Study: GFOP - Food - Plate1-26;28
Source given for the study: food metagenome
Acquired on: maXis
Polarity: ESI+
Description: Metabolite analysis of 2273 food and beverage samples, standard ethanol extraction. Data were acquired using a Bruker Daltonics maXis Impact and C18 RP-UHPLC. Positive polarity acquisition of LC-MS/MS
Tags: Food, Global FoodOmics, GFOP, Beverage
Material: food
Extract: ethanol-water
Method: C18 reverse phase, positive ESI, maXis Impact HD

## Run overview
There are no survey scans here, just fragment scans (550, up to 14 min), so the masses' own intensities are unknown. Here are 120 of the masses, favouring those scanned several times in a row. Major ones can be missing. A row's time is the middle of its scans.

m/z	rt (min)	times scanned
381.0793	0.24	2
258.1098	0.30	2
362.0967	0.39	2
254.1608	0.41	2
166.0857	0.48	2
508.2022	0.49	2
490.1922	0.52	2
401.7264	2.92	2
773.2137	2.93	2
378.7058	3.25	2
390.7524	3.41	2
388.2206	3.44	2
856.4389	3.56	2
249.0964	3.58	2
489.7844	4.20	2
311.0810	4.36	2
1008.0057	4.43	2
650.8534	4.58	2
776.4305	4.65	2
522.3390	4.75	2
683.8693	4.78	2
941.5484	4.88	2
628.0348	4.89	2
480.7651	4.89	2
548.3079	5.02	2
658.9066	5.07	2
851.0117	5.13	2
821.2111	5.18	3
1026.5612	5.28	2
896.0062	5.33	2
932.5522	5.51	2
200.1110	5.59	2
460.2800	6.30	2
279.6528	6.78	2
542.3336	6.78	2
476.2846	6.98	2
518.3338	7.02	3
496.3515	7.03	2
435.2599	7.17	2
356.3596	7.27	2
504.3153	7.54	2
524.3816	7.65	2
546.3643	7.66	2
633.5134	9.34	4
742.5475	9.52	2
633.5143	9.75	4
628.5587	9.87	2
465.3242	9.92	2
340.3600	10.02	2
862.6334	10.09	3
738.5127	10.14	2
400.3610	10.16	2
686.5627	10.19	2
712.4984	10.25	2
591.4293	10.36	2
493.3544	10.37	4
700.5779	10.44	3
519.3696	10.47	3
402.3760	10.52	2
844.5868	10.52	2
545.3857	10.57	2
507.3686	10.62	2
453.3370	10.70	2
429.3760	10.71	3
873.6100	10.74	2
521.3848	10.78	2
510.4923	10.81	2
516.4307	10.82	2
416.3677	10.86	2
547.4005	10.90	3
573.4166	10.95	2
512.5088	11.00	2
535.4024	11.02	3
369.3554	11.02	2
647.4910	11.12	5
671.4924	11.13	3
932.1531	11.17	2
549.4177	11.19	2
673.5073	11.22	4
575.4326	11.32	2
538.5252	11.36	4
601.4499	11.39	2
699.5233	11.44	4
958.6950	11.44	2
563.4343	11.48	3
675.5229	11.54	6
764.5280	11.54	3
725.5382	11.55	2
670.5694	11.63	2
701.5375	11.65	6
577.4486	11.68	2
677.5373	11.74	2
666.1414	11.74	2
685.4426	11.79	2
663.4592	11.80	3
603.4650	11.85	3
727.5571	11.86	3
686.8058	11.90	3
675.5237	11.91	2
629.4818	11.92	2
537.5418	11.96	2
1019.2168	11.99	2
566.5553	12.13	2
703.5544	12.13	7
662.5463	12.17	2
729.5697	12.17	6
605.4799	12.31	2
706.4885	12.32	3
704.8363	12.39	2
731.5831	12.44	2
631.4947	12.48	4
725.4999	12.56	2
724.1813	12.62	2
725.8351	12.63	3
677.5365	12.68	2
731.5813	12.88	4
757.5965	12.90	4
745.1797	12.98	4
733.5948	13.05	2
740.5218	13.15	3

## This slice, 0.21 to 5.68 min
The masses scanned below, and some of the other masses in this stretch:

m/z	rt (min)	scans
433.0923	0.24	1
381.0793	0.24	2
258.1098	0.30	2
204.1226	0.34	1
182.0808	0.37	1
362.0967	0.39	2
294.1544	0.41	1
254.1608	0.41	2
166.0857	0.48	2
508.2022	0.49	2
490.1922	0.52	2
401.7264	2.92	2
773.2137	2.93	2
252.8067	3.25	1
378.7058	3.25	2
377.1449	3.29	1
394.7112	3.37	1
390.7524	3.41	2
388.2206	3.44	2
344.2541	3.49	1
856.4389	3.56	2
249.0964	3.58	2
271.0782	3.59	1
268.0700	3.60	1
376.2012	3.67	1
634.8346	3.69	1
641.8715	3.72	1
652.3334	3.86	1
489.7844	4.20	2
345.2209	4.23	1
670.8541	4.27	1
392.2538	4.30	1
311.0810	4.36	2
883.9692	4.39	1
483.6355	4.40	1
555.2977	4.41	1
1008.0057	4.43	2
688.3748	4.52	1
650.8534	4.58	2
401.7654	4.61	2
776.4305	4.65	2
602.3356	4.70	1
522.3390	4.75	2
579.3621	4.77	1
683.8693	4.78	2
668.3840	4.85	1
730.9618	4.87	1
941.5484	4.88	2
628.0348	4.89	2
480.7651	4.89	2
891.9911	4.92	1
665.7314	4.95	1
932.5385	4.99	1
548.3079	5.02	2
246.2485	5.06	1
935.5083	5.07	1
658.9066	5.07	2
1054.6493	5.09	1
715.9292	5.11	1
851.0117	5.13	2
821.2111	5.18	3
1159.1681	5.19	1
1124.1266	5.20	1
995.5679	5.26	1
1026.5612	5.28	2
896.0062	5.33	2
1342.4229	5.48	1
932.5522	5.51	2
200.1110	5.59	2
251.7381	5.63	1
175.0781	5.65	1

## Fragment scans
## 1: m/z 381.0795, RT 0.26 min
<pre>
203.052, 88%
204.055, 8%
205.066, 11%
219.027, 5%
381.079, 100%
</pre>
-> Ion formula C15H18NaO10+; adduct and structure open. This scan alone may not settle the call. Estimated probability 0.91.
Assigned peaks: 203.052 C6H12NaO6+ | 219.027 C9H8NaO5+ | 381.079 precursor

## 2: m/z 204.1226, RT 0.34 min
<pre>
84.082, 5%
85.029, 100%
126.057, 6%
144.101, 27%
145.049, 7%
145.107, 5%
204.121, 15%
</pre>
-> Ion formula C9H18NO4+; adduct and structure open. Estimated probability 1.00.
Assigned peaks: 84.082 C5H10N+ | 85.029 C4H5O2+ | 144.101 C7H14NO2+ | 145.049 C6H9O4+ | 204.121 precursor

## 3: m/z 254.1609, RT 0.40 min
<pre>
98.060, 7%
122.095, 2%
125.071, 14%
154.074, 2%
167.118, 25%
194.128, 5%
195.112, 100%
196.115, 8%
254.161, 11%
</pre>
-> Tentatively Verpacamide A, NC(N)=NCCCC1NC(=O)C2CCCN2C1=O or a related isomer (C11H19N5O2, [M+H]+). Estimated probability 0.59. Likely class: Carboxylic acids and derivatives.
Assigned peaks: 98.060 C5H8NO+ | 125.071 C6H9N2O+ | 167.118 C9H15N2O+ | 194.128 C10H16N3O+ | 195.112 C10H15N2O2+ | 254.161 precursor

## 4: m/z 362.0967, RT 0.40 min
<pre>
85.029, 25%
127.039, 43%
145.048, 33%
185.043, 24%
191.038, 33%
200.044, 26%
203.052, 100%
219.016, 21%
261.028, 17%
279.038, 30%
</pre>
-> Precursor loses C6H10O5 to 200.044. Low-mass fragments fit 85.029 C4H5O2+.

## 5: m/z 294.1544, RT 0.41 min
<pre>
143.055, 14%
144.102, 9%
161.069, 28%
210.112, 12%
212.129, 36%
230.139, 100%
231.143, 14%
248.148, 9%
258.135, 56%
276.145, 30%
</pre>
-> Likely formula C12H23NO7 ([M+H]+, ion C12H24NO7+). Estimated probability 0.98. Likely class: Carboxylic acids and derivatives.
Assigned peaks: 144.102 C7H14NO2+ | 210.112 C11H16NO3+ | 212.129 C11H18NO3+ | 230.139 C11H20NO4+ | 248.148 C11H22NO5+ | 258.135 C12H20NO5+ | 276.145 C12H22NO6+
Chance of each structure for C12H23NO7 [M+H]+: CC(C)CC(NC(C=O)C(O)C(O)C(O)CO)C(=O)O, p=6% | CC(C)CC(NCC(=O)C(O)C(O)C(O)CO)C(=O)O, p=5% | other, p=89%

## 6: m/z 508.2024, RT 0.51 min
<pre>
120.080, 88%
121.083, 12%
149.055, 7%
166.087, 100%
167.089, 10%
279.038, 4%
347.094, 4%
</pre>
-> Ion formula probably C21H34NO13+. Another ion of the same compound would help confirm this. Estimated probability 0.86.
Assigned peaks: 120.080 C8H10N+ | 166.087 C9H12NO2+ | 347.094 C14H19O10+

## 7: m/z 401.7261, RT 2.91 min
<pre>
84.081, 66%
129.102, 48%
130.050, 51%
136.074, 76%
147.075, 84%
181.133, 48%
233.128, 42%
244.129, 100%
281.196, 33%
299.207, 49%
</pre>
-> Low-mass fragments fit 147.075 C5H11N2O3+, 84.081 C5H10N+. Commonly read as 84.081 (lysine or pipecolate immonium), though other structures fit.

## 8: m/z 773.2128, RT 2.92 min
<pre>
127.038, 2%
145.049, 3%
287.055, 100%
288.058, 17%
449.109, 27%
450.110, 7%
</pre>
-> Ion formula C33H41O21+; adduct and structure open. Estimated probability 1.00. Likely class: Flavonoids.
Assigned peaks: 287.055 C15H11O6+ | 449.109 C21H21O11+

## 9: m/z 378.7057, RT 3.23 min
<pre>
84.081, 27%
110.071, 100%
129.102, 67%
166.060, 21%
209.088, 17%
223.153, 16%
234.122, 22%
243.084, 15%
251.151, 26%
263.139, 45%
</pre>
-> Low-mass fragments fit 84.081 C5H10N+. Commonly read as 84.081 (lysine or pipecolate immonium), though other structures fit.

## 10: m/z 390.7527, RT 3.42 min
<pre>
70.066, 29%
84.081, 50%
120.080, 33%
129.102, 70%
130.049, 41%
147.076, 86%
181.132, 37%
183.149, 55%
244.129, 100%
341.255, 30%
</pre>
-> Low-mass fragments fit 84.081 C5H10N+, 70.066 C4H8N+. Commonly read as 84.081 (lysine or pipecolate immonium), 70.066 (proline immonium), though other structures fit.

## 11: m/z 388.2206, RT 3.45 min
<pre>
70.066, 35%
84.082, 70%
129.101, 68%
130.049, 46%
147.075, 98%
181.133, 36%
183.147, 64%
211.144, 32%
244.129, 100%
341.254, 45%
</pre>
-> Low-mass fragments fit 147.075 C5H11N2O3+, 84.082 C5H10N+, 70.066 C4H8N+. Commonly read as 84.082 (lysine or pipecolate immonium), 70.066 (proline immonium), though other structures fit.

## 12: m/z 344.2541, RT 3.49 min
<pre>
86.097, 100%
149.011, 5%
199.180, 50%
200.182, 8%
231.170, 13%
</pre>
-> Ion formula C17H34N3O4+; adduct and structure open. Estimated probability 0.97.
Assigned peaks: 86.097 C5H12N+ | 199.180 C11H23N2O+ | 231.170 C11H23N2O3+

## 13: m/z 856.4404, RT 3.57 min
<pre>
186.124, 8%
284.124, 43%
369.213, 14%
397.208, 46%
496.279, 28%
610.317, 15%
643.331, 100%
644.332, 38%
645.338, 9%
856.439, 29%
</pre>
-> Likely formula C37H61N9O14 ([M+H]+, ion C37H62N9O14+). Estimated probability 0.85. Likely class: Carboxylic acids and derivatives.
Assigned peaks: 186.124 C8H16N3O2+ | 856.439 precursor
Chance of each structure for C37H61N9O14 [M+H]+: CCC(C)C(NC(=O)C(CCC(=O)O)NC(=O)CNC(=O)C1CCCN1C(=O)C(NC(=O)C(N)CC(N)=O)C(C)C)C(=O)NC(C(=O)NC(CCC(=O)O)C(=O)O)C(C)C (in silico), p=7% | CC(C)CC(NC(=O)C(CCC(=O)O)NC(=O)CNC(=O)C1CCCN1C(=O)C(NC(=O)C(N)CC(N)=O)C(C)C)C(=O)NC(C(=O)NC(CCC(=O)O)C(=O)O)C(C)C (in silico), p=4% | other, p=89%

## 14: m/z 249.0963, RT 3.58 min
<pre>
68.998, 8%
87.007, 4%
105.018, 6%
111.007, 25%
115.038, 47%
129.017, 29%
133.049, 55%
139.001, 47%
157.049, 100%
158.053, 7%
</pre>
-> Likely formula C10H16O7 ([M+H]+, ion C10H17O7+). Estimated probability 1.00. Likely class: Carboxylic acids and derivatives.
Assigned peaks: 68.998 C3HO2+ | 87.007 C3H3O3+ | 105.018 C3H5O4+ | 111.007 C5H3O3+ | 115.038 C5H7O3+ | 129.017 C5H5O4+ | 133.049 C5H9O4+ | 157.049 C7H9O4+
Chance of each structure for C10H16O7 [M+H]+: 5-ethoxy-3-ethoxycarbonyl-3-hydroxy-5-oxopentanoic acid, CCOC(=O)CC(O)(CC(=O)O)C(=O)OCC, p=18% | CCOC(=O)CC(O)(CC(=O)OCC)C(=O)O, p=12% | 2-ethoxy-2-(2-ethoxy-2-oxoethyl)butanedioic acid, CCOC(=O)CC(CC(=O)O)(OCC)C(=O)O, p=3% | other, p=67%

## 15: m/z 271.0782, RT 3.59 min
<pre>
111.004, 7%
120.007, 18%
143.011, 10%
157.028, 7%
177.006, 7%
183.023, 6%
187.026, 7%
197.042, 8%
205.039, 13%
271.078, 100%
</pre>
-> Appears at about the same time as scan 14, and the two masses fit one molecule, C10H16O7, as [M+H]+ there and [M+Na]+ here. The ion is then C10H16NaO7+.
Assigned peaks: 111.004 C3H4NaO3+ | 197.042 C7H10NaO5+ | 271.078 precursor

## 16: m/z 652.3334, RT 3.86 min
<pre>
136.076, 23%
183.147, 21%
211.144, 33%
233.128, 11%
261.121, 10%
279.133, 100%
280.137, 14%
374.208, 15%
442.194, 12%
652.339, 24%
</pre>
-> Tentatively CC(C)CC(N)C(=O)N1CCCC1C(=O)NC(Cc1ccc(O)cc1)C(=O)N1CCCC1C(=O)NC(Cc1ccc(O)cc1)C(=O)O or a related isomer (C34H45N5O8, [M+H]+). Estimated probability 0.51.
Assigned peaks: 136.076 C8H10NO+ | 211.144 C11H19N2O2+ | 233.128 C13H17N2O2+ | 279.133 C14H19N2O4+ | 652.339 precursor
Chance of each structure for C34H45N5O8 [M+H]+: CC(C)CC(N)C(=O)N1CCCC1C(=O)NC(Cc1ccc(O)cc1)C(=O)N1CCCC1C(=O)NC(Cc1ccc(O)cc1)C(=O)O, p=24% | CCC(C)C(N)C(=O)N1CCCC1C(=O)NC(Cc1ccc(O)cc1)C(=O)N1CCCC1C(=O)NC(Cc1ccc(O)cc1)C(=O)O (in silico), p=4% | other, p=72%

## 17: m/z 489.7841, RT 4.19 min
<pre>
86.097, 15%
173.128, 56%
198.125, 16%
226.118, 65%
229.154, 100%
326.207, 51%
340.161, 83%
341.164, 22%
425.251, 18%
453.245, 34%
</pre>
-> Low-mass fragments fit 86.097 C5H12N+.

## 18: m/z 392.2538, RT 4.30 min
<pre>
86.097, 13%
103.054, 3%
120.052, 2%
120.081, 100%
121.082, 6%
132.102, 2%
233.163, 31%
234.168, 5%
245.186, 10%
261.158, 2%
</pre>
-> Tentatively Phe-Leu-Leu, CC(C)CC(NC(=O)C(CC(C)C)NC(=O)C(N)Cc1ccccc1)C(=O)O or a related isomer (C21H33N3O4, [M+H]+). Estimated probability 0.53. Likely class: Polypeptides.
Assigned peaks: 86.097 C5H12N+ | 120.081 C8H10N+ | 233.163 C14H21N2O+ | 245.186 C12H25N2O3+
Chance of each structure for C21H33N3O4 [M+H]+: Phe-Leu-Leu, CC(C)CC(NC(=O)C(CC(C)C)NC(=O)C(N)Cc1ccccc1)C(=O)O, p=34% | Phe-Leu-Ile, CCC(C)C(NC(=O)C(CC(C)C)NC(=O)C(N)Cc1ccccc1)C(=O)O, p=14% | Phe-Ile-Leu, CCC(C)C(NC(=O)C(N)Cc1ccccc1)C(=O)NC(CC(C)C)C(=O)O, p=8% | Phe-Ile-Ile, CCC(C)C(NC(=O)C(NC(=O)C(N)Cc1ccccc1)C(C)CC)C(=O)O, p=5% | other, p=39%

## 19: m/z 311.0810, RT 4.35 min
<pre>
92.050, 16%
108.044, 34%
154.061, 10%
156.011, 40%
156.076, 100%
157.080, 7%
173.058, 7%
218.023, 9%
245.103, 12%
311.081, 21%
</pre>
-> [M+H]+ of C12H14N4O4S, probably Sulfadimethoxine, COc1cc(NS(=O)(=O)c2ccc(N)cc2)nc(OC)n1. Estimated probability 0.79. Likely class: Benzene and substituted derivatives.
Assigned peaks: 92.050 C6H6N+ (*c1ccc(N)cc1) | 108.044 C6H6NO+ | 154.061 C6H8N3O2+ (*Nc1cc(OC)nc(OC)n1) | 156.011 C6H6NO2S+ (*S(=O)(=O)c1ccc(N)cc1) | 156.076 C6H10N3O2+ (*Nc1cc(OC)nc(OC)n1) | 218.023 C6H8N3O4S+ (*S(=O)(=O)Nc1cc(OC)nc(OC)n1) | 245.103 C12H13N4O2+ | 311.081 precursor
Chance of each structure for C12H14N4O4S [M+H]+: Sulfadimethoxine, COc1cc(NS(=O)(=O)c2ccc(N)cc2)nc(OC)n1, p=79% | sulphamoprine, COc1cc(OC)nc(NS(=O)(=O)c2ccc(N)cc2)n1, p=9% | Sulfadoxine, COc1ncnc(NS(=O)(=O)c2ccc(N)cc2)c1OC, p=5% | other, p=7%

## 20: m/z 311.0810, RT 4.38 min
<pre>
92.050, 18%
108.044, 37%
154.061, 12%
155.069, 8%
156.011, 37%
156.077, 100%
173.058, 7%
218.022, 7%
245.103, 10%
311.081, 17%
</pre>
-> [M+H]+ of C12H14N4O4S, probably Sulfadimethoxine, COc1cc(NS(=O)(=O)c2ccc(N)cc2)nc(OC)n1. Estimated probability 0.79. Likely class: Benzene and substituted derivatives.
Assigned peaks: 92.050 C6H6N+ (*c1ccc(N)cc1) | 108.044 C6H6NO+ | 154.061 C6H8N3O2+ (*Nc1cc(OC)nc(OC)n1) | 156.011 C6H6NO2S+ (*S(=O)(=O)c1ccc(N)cc1) | 156.077 C6H10N3O2+ (*Nc1cc(OC)nc(OC)n1) | 218.022 C6H8N3O4S+ (*S(=O)(=O)Nc1cc(OC)nc(OC)n1) | 245.103 C12H13N4O2+ | 311.081 precursor
Chance of each structure for C12H14N4O4S [M+H]+: Sulfadimethoxine, COc1cc(NS(=O)(=O)c2ccc(N)cc2)nc(OC)n1, p=79% | sulphamoprine, COc1cc(OC)nc(NS(=O)(=O)c2ccc(N)cc2)n1, p=9% | Sulfadoxine, COc1ncnc(NS(=O)(=O)c2ccc(N)cc2)c1OC, p=5% | other, p=7%

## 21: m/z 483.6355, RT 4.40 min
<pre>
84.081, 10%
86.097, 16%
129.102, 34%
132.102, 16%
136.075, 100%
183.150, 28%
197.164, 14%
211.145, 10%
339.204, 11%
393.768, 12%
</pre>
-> Low-mass fragments fit 86.097 C5H12N+, 84.081 C5H10N+. Commonly read as 86.097 (leucine or isoleucine immonium), though other structures fit.

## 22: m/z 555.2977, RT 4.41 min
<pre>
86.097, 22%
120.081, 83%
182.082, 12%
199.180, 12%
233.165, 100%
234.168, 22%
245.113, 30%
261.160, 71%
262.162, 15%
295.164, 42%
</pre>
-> Low-mass fragments fit 120.081 C8H10N+, 86.097 C5H12N+. Commonly read as 120.081 (phenylalanine immonium), 86.097 (leucine or isoleucine immonium), though other structures fit.

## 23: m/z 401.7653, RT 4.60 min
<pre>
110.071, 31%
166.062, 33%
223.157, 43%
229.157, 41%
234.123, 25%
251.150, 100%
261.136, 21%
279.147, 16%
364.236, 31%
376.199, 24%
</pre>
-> No confident match or formula.

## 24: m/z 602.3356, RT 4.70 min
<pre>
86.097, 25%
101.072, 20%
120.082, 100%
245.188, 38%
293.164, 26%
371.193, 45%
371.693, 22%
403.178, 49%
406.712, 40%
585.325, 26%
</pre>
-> Low-mass fragments fit 120.082 C8H10N+, 101.072 C4H9N2O+, 86.097 C5H12N+. Commonly read as 120.082 (phenylalanine immonium), 86.097 (leucine or isoleucine immonium), though other structures fit.

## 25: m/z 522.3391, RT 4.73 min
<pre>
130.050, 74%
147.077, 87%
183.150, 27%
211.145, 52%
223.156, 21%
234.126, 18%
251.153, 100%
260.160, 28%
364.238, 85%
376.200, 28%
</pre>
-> No annotation.

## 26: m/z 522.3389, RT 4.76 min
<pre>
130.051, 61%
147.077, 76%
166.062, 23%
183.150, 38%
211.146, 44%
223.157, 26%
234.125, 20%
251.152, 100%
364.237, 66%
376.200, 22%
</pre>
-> Unknown.

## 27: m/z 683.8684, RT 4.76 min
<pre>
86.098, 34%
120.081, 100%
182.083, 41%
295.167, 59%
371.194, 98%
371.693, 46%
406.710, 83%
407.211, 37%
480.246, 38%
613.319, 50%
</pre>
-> Low-mass fragments fit 120.081 C8H10N+, 86.098 C5H12N+. Commonly read as 120.081 (phenylalanine immonium), 86.098 (leucine or isoleucine immonium), though other structures fit.

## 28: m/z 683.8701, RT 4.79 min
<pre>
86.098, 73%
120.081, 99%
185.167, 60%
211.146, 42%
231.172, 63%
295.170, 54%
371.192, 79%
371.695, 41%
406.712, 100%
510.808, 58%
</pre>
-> Low-mass fragments fit 120.081 C8H10N+, 86.098 C5H12N+. Commonly read as 120.081 (phenylalanine immonium), 86.098 (leucine or isoleucine immonium), though other structures fit.

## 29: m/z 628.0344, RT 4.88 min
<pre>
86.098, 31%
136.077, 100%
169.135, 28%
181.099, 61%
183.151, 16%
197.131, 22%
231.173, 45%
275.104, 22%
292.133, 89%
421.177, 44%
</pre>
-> Low-mass fragments fit 169.135 C9H17N2O+, 86.098 C5H12N+. Commonly read as 86.098 (leucine or isoleucine immonium), though other structures fit.

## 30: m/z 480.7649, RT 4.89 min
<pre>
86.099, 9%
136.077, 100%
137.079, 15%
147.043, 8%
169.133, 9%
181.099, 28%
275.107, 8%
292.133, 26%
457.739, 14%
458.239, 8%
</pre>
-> Unassigned.

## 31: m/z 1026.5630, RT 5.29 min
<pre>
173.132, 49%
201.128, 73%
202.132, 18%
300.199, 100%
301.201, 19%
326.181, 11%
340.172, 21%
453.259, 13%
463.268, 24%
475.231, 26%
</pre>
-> Low-mass fragments fit 173.132 C13H17+.

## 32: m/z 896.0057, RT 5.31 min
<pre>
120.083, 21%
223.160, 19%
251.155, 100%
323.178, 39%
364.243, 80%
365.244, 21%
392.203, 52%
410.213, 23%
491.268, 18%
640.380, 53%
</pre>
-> No annotation.

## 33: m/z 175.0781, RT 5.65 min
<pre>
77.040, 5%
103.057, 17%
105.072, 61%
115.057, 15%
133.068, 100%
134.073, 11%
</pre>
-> Precursor loses C2H2O to 133.068, C2H4O2 to 115.057. Tentative formulas, best first: C8H15O2S+ 0.65. Under C8H15O2S+: assigned ions: 133.068 C6H13OS+, 115.057 C6H11S+, 105.072 C5H13S+, 103.057 C5H11S+.

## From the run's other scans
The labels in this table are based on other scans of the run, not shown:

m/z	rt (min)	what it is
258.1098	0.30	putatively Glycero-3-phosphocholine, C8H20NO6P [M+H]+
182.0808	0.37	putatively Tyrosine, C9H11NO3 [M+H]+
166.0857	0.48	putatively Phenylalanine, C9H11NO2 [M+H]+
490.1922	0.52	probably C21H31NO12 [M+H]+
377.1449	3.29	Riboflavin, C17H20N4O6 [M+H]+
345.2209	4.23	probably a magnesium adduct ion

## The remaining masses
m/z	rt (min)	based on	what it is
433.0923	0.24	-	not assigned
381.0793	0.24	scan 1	probably C15H18NaO10+
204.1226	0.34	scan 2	C9H18NO4+
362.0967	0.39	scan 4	not assigned
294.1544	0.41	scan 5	probably C12H23NO7 [M+H]+
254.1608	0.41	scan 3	tentatively Verpacamide A or an isomer, C11H19N5O2 [M+H]+
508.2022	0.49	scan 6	tentatively C21H34NO13+
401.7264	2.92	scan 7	not assigned
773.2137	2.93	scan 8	C33H41O21+
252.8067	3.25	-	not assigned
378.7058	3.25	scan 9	not assigned
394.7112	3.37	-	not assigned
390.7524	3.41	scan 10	not assigned
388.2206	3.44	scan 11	not assigned
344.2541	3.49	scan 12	C17H34N3O4+
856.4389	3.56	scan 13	probably C37H61N9O14 [M+H]+
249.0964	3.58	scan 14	probably C10H16O7 [M+H]+
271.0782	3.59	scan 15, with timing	probably [M+Na]+ of the molecule that gives 249.0964 (C10H16O7)
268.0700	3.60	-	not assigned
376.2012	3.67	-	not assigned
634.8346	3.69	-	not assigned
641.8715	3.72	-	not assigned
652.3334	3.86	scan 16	tentatively CC(C)CC(N)C(=O)N1CCCC1C(=O)NC(Cc1ccc(O)cc1)C(=O)N1CCCC1C(=O)NC(Cc1ccc(O)cc1)C(=O)O or an isomer, C34H45N5O8 [M+H]+
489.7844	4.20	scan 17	not assigned
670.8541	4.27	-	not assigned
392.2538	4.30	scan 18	tentatively Phe-Leu-Leu or an isomer, C21H33N3O4 [M+H]+
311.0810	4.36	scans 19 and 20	likely Sulfadimethoxine, C12H14N4O4S [M+H]+, often an added standard
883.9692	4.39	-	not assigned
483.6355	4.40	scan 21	not assigned
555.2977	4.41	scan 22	not assigned
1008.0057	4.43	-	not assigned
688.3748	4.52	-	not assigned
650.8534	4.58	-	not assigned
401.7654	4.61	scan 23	not assigned
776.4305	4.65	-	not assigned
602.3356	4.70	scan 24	not assigned
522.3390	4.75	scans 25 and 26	not assigned
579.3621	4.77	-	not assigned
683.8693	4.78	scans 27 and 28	not assigned
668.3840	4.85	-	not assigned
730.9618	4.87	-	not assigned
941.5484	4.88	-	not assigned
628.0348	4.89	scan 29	not assigned
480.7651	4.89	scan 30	not assigned
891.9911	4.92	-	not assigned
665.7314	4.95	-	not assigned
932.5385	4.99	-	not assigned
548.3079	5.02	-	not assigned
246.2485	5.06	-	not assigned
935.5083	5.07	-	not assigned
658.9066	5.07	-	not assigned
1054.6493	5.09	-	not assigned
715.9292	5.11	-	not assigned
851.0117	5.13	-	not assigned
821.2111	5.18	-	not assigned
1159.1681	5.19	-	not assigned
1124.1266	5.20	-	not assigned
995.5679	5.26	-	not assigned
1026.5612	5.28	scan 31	not assigned
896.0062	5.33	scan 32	not assigned
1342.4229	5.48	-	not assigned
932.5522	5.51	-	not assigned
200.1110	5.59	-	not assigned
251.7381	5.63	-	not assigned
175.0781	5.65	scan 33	not assigned

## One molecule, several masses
- At 3.58 min, 2 masses probably come from one molecule, C10H16O7: 249.0964 [M+H]+ and 271.0782 [M+Na]+.